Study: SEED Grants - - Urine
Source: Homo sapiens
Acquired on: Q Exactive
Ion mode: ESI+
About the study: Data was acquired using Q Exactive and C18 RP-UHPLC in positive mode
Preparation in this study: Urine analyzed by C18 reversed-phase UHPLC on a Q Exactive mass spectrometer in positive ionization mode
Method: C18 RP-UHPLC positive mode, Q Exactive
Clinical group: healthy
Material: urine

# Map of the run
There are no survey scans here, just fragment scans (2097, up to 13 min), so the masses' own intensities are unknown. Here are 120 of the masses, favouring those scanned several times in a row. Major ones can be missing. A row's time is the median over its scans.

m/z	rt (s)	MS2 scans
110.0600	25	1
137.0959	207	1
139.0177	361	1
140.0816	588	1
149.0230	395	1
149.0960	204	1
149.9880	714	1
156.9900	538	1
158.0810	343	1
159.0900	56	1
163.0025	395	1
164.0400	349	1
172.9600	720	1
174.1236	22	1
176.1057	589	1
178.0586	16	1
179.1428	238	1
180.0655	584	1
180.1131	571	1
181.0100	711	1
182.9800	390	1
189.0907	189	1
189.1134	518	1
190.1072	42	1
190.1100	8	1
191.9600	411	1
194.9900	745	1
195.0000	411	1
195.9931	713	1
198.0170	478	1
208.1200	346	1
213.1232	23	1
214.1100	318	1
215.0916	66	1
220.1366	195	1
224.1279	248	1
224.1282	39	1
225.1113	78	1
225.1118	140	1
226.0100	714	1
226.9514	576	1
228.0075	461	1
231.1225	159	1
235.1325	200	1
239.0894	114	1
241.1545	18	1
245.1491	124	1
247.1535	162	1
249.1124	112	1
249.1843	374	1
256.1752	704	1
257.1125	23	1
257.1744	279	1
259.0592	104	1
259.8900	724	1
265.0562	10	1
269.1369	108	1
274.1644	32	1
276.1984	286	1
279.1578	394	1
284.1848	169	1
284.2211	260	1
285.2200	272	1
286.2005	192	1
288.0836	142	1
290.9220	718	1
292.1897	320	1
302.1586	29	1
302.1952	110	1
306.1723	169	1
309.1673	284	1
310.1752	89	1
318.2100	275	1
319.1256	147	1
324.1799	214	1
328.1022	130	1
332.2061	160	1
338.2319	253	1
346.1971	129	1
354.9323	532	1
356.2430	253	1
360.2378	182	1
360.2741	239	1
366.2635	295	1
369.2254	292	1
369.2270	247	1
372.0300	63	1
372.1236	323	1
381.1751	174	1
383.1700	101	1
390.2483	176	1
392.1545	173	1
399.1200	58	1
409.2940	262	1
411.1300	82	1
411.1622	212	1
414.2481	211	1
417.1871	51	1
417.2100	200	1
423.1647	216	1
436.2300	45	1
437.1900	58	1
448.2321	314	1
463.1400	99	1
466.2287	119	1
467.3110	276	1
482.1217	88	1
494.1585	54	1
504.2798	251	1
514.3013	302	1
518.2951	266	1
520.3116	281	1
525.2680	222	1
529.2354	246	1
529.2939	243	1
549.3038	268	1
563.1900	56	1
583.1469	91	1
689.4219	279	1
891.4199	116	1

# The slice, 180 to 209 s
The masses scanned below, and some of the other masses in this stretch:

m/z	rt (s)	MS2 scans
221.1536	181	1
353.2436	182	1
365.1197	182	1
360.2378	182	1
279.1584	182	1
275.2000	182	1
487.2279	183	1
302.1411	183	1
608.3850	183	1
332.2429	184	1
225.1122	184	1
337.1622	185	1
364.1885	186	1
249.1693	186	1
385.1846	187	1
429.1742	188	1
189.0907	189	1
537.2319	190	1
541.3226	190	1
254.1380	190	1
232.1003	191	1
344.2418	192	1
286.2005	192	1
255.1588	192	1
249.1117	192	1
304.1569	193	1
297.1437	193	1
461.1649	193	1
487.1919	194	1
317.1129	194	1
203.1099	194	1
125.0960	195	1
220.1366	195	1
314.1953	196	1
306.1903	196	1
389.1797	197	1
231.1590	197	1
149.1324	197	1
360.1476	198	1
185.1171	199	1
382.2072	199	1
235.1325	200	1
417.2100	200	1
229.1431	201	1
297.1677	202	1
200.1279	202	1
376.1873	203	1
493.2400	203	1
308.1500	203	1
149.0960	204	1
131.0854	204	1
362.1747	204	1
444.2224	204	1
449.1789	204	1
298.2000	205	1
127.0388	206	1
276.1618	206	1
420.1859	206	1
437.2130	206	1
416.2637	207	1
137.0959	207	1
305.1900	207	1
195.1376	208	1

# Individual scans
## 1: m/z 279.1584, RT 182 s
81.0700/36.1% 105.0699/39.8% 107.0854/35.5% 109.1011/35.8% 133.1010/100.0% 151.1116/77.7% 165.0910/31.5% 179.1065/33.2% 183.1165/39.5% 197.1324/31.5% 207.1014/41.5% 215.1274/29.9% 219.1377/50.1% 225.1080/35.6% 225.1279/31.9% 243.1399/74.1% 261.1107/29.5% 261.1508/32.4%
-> Composition C16H23O4+; not identified further.
Peak formulas, by exact mass: m/z 81.0700 C6H9+; m/z 105.0699 C8H9+; m/z 107.0854 C8H11+; m/z 109.1011 C8H13+; m/z 133.1010 C10H13+; m/z 151.1116 C10H15O+; m/z 165.0910 C10H13O2+; m/z 179.1065 C11H15O2+; m/z 183.1165 C14H15+; m/z 197.1324 C15H17+; m/z 207.1014 C12H15O3+ loss of C4H8O; m/z 215.1274 C11H19O4+ loss of C5H4; m/z 219.1377 C14H19O2+ loss of C2H4O2; m/z 225.1279 C16H17O+ loss of 3 H2O

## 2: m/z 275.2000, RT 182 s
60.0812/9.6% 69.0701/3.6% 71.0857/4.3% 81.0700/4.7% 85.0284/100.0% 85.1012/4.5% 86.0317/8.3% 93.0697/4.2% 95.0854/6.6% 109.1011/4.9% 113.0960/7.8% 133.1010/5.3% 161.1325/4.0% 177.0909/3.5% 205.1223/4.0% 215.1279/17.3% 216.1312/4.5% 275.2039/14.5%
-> Composition C18H27O2+; not identified further.
Peak formulas, by exact mass: m/z 71.0857 C5H11+; m/z 81.0700 C6H9+; m/z 85.0284 C4H5O2+; m/z 85.1012 C6H13+; m/z 93.0697 C7H9+; m/z 95.0854 C7H11+; m/z 109.1011 C8H13+; m/z 113.0960 C7H13O+; m/z 133.1010 C10H13+; m/z 205.1223 C13H17O2+ loss of C5H10

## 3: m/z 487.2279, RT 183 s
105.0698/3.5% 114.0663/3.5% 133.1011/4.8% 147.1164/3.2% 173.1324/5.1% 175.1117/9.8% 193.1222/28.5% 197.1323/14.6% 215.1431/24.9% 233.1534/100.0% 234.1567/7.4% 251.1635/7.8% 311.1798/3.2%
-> Small ions: 173.1324 C13H17+. Candidate ion formulas, none certain: C22H35N2O10+ 0.42.

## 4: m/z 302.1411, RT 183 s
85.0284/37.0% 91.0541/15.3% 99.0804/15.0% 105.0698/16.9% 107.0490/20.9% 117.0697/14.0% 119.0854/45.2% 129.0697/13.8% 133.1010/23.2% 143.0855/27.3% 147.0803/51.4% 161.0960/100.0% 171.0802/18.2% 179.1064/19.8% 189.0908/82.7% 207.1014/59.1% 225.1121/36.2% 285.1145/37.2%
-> Composition C14H24NO4S+; not identified further.
Peak formulas, by exact mass: m/z 85.0284 C4H5O2+; m/z 91.0541 C7H7+; m/z 99.0804 C6H11O+; m/z 105.0698 C8H9+; m/z 107.0490 C7H7O+; m/z 117.0697 C9H9+; m/z 119.0854 C9H11+; m/z 129.0697 C10H9+; m/z 133.1010 C10H13+; m/z 143.0855 C11H11+; m/z 147.0803 C10H11O+; m/z 161.0960 C11H13O+; m/z 171.0802 C12H11O+; m/z 179.1064 C11H15O2+; m/z 189.0908 C12H13O2+; m/z 207.1014 C12H15O3+; m/z 225.1121 C12H17O4+ loss of C2H7NS; m/z 285.1145 C14H21O4S+ loss of NH3

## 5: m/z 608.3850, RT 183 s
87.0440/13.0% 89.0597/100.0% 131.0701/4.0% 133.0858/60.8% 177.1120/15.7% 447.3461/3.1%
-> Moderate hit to HO-PEG13-OH, OCCOCCOCCOCCOCCOCCOCCOCCOCCOCCOCCOCCOCCO; C26H54O14 as [M+NH4]+. The formula is firmer than the structure.
Peak formulas, by exact mass: m/z 87.0440 C4H7O2+; m/z 89.0597 C4H9O2+; m/z 133.0858 C6H13O3+; m/z 177.1120 C8H17O4+

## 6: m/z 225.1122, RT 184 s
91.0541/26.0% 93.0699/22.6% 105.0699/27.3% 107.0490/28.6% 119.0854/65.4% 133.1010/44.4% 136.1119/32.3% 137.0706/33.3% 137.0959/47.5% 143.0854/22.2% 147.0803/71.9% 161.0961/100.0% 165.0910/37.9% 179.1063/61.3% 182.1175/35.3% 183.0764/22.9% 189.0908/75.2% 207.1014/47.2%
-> Composition C12H17O4+; not identified further. This scan alone may not settle the call.
Peak formulas, by exact mass: m/z 91.0541 C7H7+; m/z 93.0699 C7H9+; m/z 105.0699 C8H9+; m/z 107.0490 C7H7O+; m/z 119.0854 C9H11+; m/z 133.1010 C10H13+ loss of C2H4O4; m/z 137.0959 C9H13O+ loss of C3H4O3; m/z 143.0854 C11H11+; m/z 147.0803 C10H11O+ loss of C2H6O3; m/z 161.0961 C11H13O+ loss of CH2O2 + H2O; m/z 165.0910 C10H13O2+ loss of C2H4O2; m/z 179.1063 C11H15O2+ loss of CH2O2; m/z 189.0908 C12H13O2+ loss of 2 H2O; m/z 207.1014 C12H15O3+ loss of H2O

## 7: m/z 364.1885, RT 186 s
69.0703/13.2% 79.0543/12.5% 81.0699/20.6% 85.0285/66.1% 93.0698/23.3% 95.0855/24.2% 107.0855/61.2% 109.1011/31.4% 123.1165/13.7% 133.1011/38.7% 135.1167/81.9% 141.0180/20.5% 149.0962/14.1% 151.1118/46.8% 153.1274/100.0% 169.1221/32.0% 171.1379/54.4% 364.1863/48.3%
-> Small ions: 171.1379 C10H19O2+, 153.1274 C10H17O+, 151.1118 C10H15O+, 149.0962 C10H13O+, 135.1167 C10H15+, 133.1011 C10H13+, 123.1165 C9H15+, 109.1011 C8H13+, 107.0855 C8H11+, 95.0855 C7H11+, 93.0698 C7H9+, 85.0285 C4H5O2+, 81.0699 C6H9+, 79.0543 C6H7+, 69.0703 C5H9+.

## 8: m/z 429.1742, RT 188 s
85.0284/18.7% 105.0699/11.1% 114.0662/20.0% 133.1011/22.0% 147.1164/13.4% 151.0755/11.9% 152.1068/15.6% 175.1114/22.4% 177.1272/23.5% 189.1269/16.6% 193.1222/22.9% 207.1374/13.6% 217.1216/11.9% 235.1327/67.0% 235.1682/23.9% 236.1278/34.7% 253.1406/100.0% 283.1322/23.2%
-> Ion formula probably C18H30NaO10+. This scan alone may not settle the call.
Peak formulas, by exact mass: m/z 85.0284 C4H5O2+; m/z 105.0699 C8H9+; m/z 133.1011 C10H13+; m/z 147.1164 C11H15+; m/z 151.0755 C9H11O2+; m/z 175.1114 C12H15O+; m/z 177.1272 C12H17O+; m/z 189.1269 C13H17O+; m/z 193.1222 C12H17O2+; m/z 207.1374 C13H19O2+; m/z 217.1216 C14H17O2+; m/z 235.1327 C14H19O3+; m/z 235.1682 C15H23O2+; m/z 253.1406 C12H22NaO4+

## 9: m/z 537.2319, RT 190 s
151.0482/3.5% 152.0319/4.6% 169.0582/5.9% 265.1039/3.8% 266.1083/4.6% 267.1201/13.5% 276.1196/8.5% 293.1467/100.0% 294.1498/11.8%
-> C26H34N4NaO7+; most likely C26H34N4O7 as [M+Na]+. No structure assigned. Likely class: Carboxylic acids and derivatives. Another ion of the same compound would help confirm this.
Peak formulas, by exact mass: m/z 152.0319 C5H7NNaO3+; m/z 169.0582 C5H10N2NaO3+

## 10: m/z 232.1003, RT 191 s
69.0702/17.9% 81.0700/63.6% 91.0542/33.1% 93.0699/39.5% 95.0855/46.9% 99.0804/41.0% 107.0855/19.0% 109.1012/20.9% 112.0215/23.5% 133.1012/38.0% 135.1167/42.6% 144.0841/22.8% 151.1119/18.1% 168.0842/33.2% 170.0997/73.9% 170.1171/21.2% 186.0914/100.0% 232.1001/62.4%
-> Losses from the precursor: CH2O2 + H2O to 168.0842. Small ions: 151.1119 C10H15O+, 135.1167 C10H15+, 109.1012 C8H13+, 107.0855 C8H11+, 99.0804 C6H11O+, 95.0855 C7H11+, 93.0699 C7H9+, 81.0700 C6H9+, 69.0702 C5H9+.

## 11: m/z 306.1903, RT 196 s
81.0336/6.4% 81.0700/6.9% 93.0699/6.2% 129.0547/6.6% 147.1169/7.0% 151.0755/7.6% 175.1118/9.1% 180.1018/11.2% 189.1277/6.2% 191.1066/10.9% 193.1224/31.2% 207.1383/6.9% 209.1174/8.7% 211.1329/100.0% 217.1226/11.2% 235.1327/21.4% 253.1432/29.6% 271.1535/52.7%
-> Ion formula probably C14H28NO6+.
Peak formulas, by exact mass: m/z 81.0336 C5H5O+; m/z 81.0700 C6H9+; m/z 93.0699 C7H9+; m/z 129.0547 C6H9O3+; m/z 147.1169 C11H15+; m/z 151.0755 C9H11O2+; m/z 175.1118 C12H15O+; m/z 189.1277 C13H17O+; m/z 191.1066 C12H15O2+; m/z 193.1224 C12H17O2+; m/z 207.1383 C13H19O2+; m/z 209.1174 C12H17O3+; m/z 211.1329 C12H19O3+; m/z 217.1226 C14H17O2+; m/z 235.1327 C14H19O3+; m/z 253.1432 C14H21O4+ loss of 2 H2O + NH3; m/z 271.1535 C14H23O5+ loss of H2O + NH3

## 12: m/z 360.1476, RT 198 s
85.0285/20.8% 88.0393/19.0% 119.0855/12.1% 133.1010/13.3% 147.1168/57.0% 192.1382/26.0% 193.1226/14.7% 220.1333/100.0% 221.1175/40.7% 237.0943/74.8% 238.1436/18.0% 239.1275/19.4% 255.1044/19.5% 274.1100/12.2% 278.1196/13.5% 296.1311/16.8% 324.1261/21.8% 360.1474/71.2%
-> C16H26NO6S+; most likely C16H25NO6S as [M+H]+. No structure assigned.
Peak formulas, by exact mass: m/z 85.0285 C4H5O2+; m/z 88.0393 C3H6NO2+; m/z 119.0855 C9H11+; m/z 133.1010 C10H13+; m/z 147.1168 C11H15+; m/z 192.1382 C12H18NO+; m/z 193.1226 C12H17O2+; m/z 220.1333 C13H18NO2+; m/z 221.1175 C13H17O3+; m/z 237.0943 C13H17O2S+; m/z 238.1436 C13H20NO3+; m/z 239.1275 C13H19O4+; m/z 255.1044 C13H19O3S+; m/z 274.1100 C12H20NO4S+ loss of C4H6O2; m/z 278.1196 C15H20NO2S+; m/z 296.1311 C15H22NO3S+ loss of CH2O2 + H2O; m/z 324.1261 C16H22NO4S+ loss of 2 H2O; m/z 360.1474 C16H26NO6S+ (precursor)

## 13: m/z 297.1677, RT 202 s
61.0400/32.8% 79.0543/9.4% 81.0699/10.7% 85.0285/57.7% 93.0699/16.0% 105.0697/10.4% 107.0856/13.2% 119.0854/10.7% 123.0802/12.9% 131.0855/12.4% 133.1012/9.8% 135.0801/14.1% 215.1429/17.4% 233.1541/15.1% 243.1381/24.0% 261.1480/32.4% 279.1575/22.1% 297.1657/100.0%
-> Ion formula probably C14H26NaO5+. Another ion of the same compound would help confirm this.
Peak formulas, by exact mass: m/z 79.0543 C6H7+; m/z 81.0699 C6H9+; m/z 85.0285 C4H5O2+; m/z 93.0699 C7H9+; m/z 105.0697 C8H9+; m/z 107.0856 C8H11+; m/z 119.0854 C9H11+; m/z 123.0802 C8H11O+; m/z 131.0855 C10H11+; m/z 133.1012 C10H13+; m/z 135.0801 C9H11O+; m/z 279.1575 C14H24NaO4+ loss of H2O; m/z 297.1657 C14H26NaO5+ (precursor)

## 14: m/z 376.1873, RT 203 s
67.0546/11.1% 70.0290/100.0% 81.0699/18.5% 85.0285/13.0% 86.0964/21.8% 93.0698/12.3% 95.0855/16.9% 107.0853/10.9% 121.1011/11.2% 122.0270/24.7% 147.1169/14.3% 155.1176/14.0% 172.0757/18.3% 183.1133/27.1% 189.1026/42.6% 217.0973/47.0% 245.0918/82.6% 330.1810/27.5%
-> C19H26N3O5+; most likely C19H25N3O5 as [M+H]+. No structure assigned. This scan alone may not settle the call.
Peak formulas, by exact mass: m/z 67.0546 C5H7+; m/z 70.0290 C3H4NO+; m/z 81.0699 C6H9+; m/z 85.0285 C4H5O2+; m/z 86.0964 C5H12N+; m/z 93.0698 C7H9+; m/z 95.0855 C7H11+; m/z 107.0853 C8H11+; m/z 121.1011 C9H13+; m/z 147.1169 C11H15+; m/z 155.1176 C8H15N2O+; m/z 172.0757 C11H10NO+; m/z 183.1133 C9H15N2O2+; m/z 189.1026 C11H13N2O+; m/z 217.0973 C12H13N2O2+; m/z 245.0918 C13H13N2O3+; m/z 330.1810 C18H24N3O3+ loss of CH2O2

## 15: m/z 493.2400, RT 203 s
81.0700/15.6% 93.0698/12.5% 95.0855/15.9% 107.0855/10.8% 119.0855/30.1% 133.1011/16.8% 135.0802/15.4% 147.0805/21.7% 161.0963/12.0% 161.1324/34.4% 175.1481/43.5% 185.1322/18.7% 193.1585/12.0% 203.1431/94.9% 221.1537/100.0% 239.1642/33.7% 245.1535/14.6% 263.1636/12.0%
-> Small ions: 161.1324 C12H17+, 133.1011 C10H13+, 119.0855 C9H11+, 107.0855 C8H11+, 95.0855 C7H11+, 93.0698 C7H9+, 81.0700 C6H9+. Candidate ion formulas, none certain: C24H38NaO9+ 0.23.

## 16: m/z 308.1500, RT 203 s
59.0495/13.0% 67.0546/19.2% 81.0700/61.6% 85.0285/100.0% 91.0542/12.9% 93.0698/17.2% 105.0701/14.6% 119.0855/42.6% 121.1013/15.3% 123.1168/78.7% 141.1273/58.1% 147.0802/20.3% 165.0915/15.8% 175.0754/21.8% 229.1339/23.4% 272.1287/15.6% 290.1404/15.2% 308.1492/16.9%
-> Ion formula probably C16H22NO5+. This scan alone may not settle the call.
Chance of each structure for C16H21NO5 [M+H]+: CC(Cc1ccc(C(C)C(=O)NC(C)C(=O)O)cc1)C(=O)O (in silico): 0.10; other: 0.90
Peak formulas, by exact mass: m/z 59.0495 C3H7O+; m/z 67.0546 C5H7+; m/z 81.0700 C6H9+; m/z 85.0285 C4H5O2+; m/z 91.0542 C7H7+; m/z 93.0698 C7H9+; m/z 105.0701 C8H9+; m/z 119.0855 C9H11+; m/z 121.1013 C9H13+; m/z 123.1168 C9H15+; m/z 141.1273 C9H17O+; m/z 147.0802 C10H11O+; m/z 165.0915 C10H13O2+; m/z 175.0754 C11H11O2+; m/z 272.1287 C16H18NO3+ loss of 2 H2O; m/z 308.1492 C16H22NO5+ (precursor)

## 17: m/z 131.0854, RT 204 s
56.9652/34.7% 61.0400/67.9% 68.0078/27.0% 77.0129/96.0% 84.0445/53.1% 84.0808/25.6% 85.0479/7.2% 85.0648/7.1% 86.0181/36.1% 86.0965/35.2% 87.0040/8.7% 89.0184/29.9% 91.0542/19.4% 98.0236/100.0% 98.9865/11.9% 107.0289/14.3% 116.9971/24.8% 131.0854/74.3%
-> Small ions: 91.0542 C7H7+. Often a marker: 91.0542 (benzyl or tropylium); isomers are possible.

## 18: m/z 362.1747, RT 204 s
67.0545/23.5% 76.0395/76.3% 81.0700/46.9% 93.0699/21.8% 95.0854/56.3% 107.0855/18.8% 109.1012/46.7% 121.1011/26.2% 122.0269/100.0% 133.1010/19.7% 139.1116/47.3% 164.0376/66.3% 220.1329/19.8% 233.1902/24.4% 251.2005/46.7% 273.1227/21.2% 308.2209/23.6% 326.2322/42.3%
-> Small ions: 139.1116 C9H15O+, 133.1010 C10H13+, 121.1011 C9H13+, 109.1012 C8H13+, 107.0855 C8H11+, 95.0854 C7H11+, 93.0699 C7H9+, 81.0700 C6H9+, 76.0395 C2H6NO2+, 67.0545 C5H7+.

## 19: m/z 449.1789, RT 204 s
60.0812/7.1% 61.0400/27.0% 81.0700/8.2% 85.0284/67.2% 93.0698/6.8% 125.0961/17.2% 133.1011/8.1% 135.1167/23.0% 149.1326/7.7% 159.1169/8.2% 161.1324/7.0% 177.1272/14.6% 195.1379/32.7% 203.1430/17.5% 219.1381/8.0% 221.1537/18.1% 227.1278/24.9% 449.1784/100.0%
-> C21H30NaO9+; most likely C21H30O9 as [M+Na]+. No structure assigned. Another ion of the same compound would help confirm this.
Peak formulas, by exact mass: m/z 81.0700 C6H9+; m/z 85.0284 C4H5O2+; m/z 93.0698 C7H9+; m/z 125.0961 C8H13O+; m/z 133.1011 C10H13+; m/z 135.1167 C10H15+; m/z 149.1326 C11H17+; m/z 159.1169 C12H15+; m/z 161.1324 C12H17+; m/z 177.1272 C12H17O+; m/z 195.1379 C12H19O2+; m/z 203.1430 C14H19O+; m/z 219.1381 C14H19O2+; m/z 221.1537 C14H21O2+; m/z 227.1278 C12H19O4+; m/z 449.1784 C21H30NaO9+ (precursor)

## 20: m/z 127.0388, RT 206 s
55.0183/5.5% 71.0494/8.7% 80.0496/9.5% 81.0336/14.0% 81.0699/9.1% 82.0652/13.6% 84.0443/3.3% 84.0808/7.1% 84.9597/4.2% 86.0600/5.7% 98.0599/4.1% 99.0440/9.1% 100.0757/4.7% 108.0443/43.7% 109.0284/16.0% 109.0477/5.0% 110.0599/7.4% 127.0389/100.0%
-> Losses from the precursor: H2O to 109.0284, CO to 99.0440, CH2O2 to 81.0336. Small ions: 109.0284 C6H5O2+, 99.0440 C5H7O2+, 81.0336 C5H5O+, 71.0494 C4H7O+, 55.0183 C3H3O+.

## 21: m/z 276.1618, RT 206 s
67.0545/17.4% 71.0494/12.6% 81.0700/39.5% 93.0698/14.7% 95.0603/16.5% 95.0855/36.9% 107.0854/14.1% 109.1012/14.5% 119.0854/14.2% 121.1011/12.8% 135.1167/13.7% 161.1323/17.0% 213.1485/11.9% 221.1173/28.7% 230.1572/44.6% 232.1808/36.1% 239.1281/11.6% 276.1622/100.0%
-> Losses from the precursor: CH2O2 to 230.1572. Candidate ion formulas, none certain: C13H26NO3S+ 0.86. The first would be C13H25NO3S as [M+H]+. If C13H26NO3S+: assigned ions: 230.1572 C12H24NOS+, 213.1485 C12H21O3+, 161.1323 C12H17+, 135.1167 C10H15+, 121.1011 C9H13+, 119.0854 C9H11+, 109.1012 C8H13+, 107.0854 C8H11+, 95.0855 C7H11+, 93.0698 C7H9+, 81.0700 C6H9+, 71.0494 C4H7O+, 67.0545 C5H7+.

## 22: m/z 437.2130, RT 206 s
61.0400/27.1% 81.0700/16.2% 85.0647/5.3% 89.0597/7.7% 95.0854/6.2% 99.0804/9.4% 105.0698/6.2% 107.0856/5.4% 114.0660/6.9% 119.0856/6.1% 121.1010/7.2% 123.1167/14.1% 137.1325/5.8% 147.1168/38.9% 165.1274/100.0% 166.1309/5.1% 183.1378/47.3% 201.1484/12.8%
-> Ion formula probably C18H33N2O10+. Another ion of the same compound would help confirm this.
Peak formulas, by exact mass: m/z 81.0700 C6H9+; m/z 85.0647 C5H9O+; m/z 89.0597 C4H9O2+; m/z 95.0854 C7H11+; m/z 99.0804 C6H11O+; m/z 105.0698 C8H9+; m/z 107.0856 C8H11+; m/z 119.0856 C9H11+; m/z 121.1010 C9H13+; m/z 123.1167 C9H15+; m/z 137.1325 C10H17+; m/z 147.1168 C11H15+; m/z 165.1274 C11H17O+; m/z 183.1378 C11H19O2+; m/z 201.1484 C11H21O3+

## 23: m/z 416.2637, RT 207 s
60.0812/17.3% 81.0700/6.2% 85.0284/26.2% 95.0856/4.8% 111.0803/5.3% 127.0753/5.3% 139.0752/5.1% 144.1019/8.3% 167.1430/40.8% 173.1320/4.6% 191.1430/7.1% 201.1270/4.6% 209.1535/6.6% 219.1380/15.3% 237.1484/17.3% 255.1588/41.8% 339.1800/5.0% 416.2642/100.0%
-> Tentatively the lipid CAR 14:2;O3 (C21H37NO7, [M+H]+).
Peak formulas, by exact mass: m/z 60.0812 C3H10N+; m/z 81.0700 C6H9+; m/z 85.0284 C4H5O2+; m/z 95.0856 C7H11+; m/z 111.0803 C7H11O+; m/z 127.0753 C7H11O2+; m/z 139.0752 C8H11O2+; m/z 144.1019 C7H14NO2+; m/z 167.1430 C11H19O+; m/z 173.1320 C13H17+; m/z 191.1430 C13H19O+; m/z 201.1270 C14H17O+; m/z 209.1535 C13H21O2+; m/z 219.1380 C14H19O2+; m/z 237.1484 C14H21O3+; m/z 255.1588 C14H23O4+; m/z 339.1800 C18H27O6+; m/z 416.2642 C21H38NO7+ (precursor)

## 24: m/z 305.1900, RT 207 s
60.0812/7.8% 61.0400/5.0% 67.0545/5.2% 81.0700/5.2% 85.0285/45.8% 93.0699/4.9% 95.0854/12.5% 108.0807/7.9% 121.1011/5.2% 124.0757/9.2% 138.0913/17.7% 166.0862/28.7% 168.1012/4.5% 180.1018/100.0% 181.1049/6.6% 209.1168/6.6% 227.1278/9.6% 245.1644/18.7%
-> Small ions: 121.1011 C9H13+, 95.0854 C7H11+, 85.0285 C4H5O2+, 81.0700 C6H9+, 67.0545 C5H7+, 60.0812 C3H10N+. Often a marker: 85.0285 (the acylcarnitine marker); isomers are possible.

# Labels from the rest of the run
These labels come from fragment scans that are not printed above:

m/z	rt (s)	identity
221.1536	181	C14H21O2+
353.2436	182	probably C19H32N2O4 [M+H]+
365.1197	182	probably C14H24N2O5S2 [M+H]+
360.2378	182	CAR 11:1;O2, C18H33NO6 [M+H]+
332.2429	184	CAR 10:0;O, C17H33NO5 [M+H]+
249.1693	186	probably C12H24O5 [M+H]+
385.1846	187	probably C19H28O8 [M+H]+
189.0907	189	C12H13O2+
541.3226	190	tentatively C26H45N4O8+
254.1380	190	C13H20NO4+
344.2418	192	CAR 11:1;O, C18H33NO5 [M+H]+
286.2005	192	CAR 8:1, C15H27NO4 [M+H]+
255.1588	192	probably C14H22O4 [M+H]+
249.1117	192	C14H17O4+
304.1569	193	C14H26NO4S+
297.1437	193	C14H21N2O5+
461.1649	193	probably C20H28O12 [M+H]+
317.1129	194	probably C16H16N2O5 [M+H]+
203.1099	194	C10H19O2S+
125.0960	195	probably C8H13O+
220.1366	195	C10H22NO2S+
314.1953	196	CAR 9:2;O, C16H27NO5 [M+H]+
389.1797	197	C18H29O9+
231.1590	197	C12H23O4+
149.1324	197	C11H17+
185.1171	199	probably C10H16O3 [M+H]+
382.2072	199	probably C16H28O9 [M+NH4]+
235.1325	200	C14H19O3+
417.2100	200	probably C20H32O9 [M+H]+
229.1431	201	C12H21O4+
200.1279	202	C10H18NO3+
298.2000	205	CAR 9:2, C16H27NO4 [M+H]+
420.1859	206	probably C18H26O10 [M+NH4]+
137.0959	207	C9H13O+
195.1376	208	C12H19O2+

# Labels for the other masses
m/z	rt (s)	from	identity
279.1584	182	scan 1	C16H23O4+
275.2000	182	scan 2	C18H27O2+
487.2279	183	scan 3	no label
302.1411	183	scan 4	C14H24NO4S+
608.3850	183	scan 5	tentatively HO-PEG13-OH or an isomer, C26H54O14 [M+NH4]+, usually a lab contaminant
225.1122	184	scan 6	probably C12H17O4+
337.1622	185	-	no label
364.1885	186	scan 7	no label
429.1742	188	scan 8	tentatively C18H30NaO10+
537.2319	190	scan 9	probably C26H34N4O7 [M+Na]+
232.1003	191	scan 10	no label
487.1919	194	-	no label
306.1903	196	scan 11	tentatively C14H28NO6+
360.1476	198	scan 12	probably C16H25NO6S [M+H]+
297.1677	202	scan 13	tentatively C14H26NaO5+
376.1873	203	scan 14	probably C19H25N3O5 [M+H]+
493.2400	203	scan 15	no label
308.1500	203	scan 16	tentatively C16H22NO5+
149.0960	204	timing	probably [M+H-2H2O]+ of the molecule that gives 185.1171 (C10H16O3)
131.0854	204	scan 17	no label
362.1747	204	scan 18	no label
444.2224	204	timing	probably [M+NH4]+ of the molecule that gives 449.1789 (C21H30O9)
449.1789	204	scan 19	probably C21H30O9 [M+Na]+
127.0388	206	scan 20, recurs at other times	no label (perhaps background, or a peak's tail)
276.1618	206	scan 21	no label
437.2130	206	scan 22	tentatively C18H33N2O10+
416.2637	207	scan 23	tentatively CAR 14:2;O3, C21H37NO7 [M+H]+
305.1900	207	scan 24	no label

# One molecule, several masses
- At 199 s, 2 masses probably come from one molecule, C10H16O3: 185.1171 [M+H]+ and 149.0960 [M+H-2H2O]+.
- At 204 s, 2 masses probably come from one molecule, C21H30O9: 449.1789 [M+Na]+ and 444.2224 [M+NH4]+.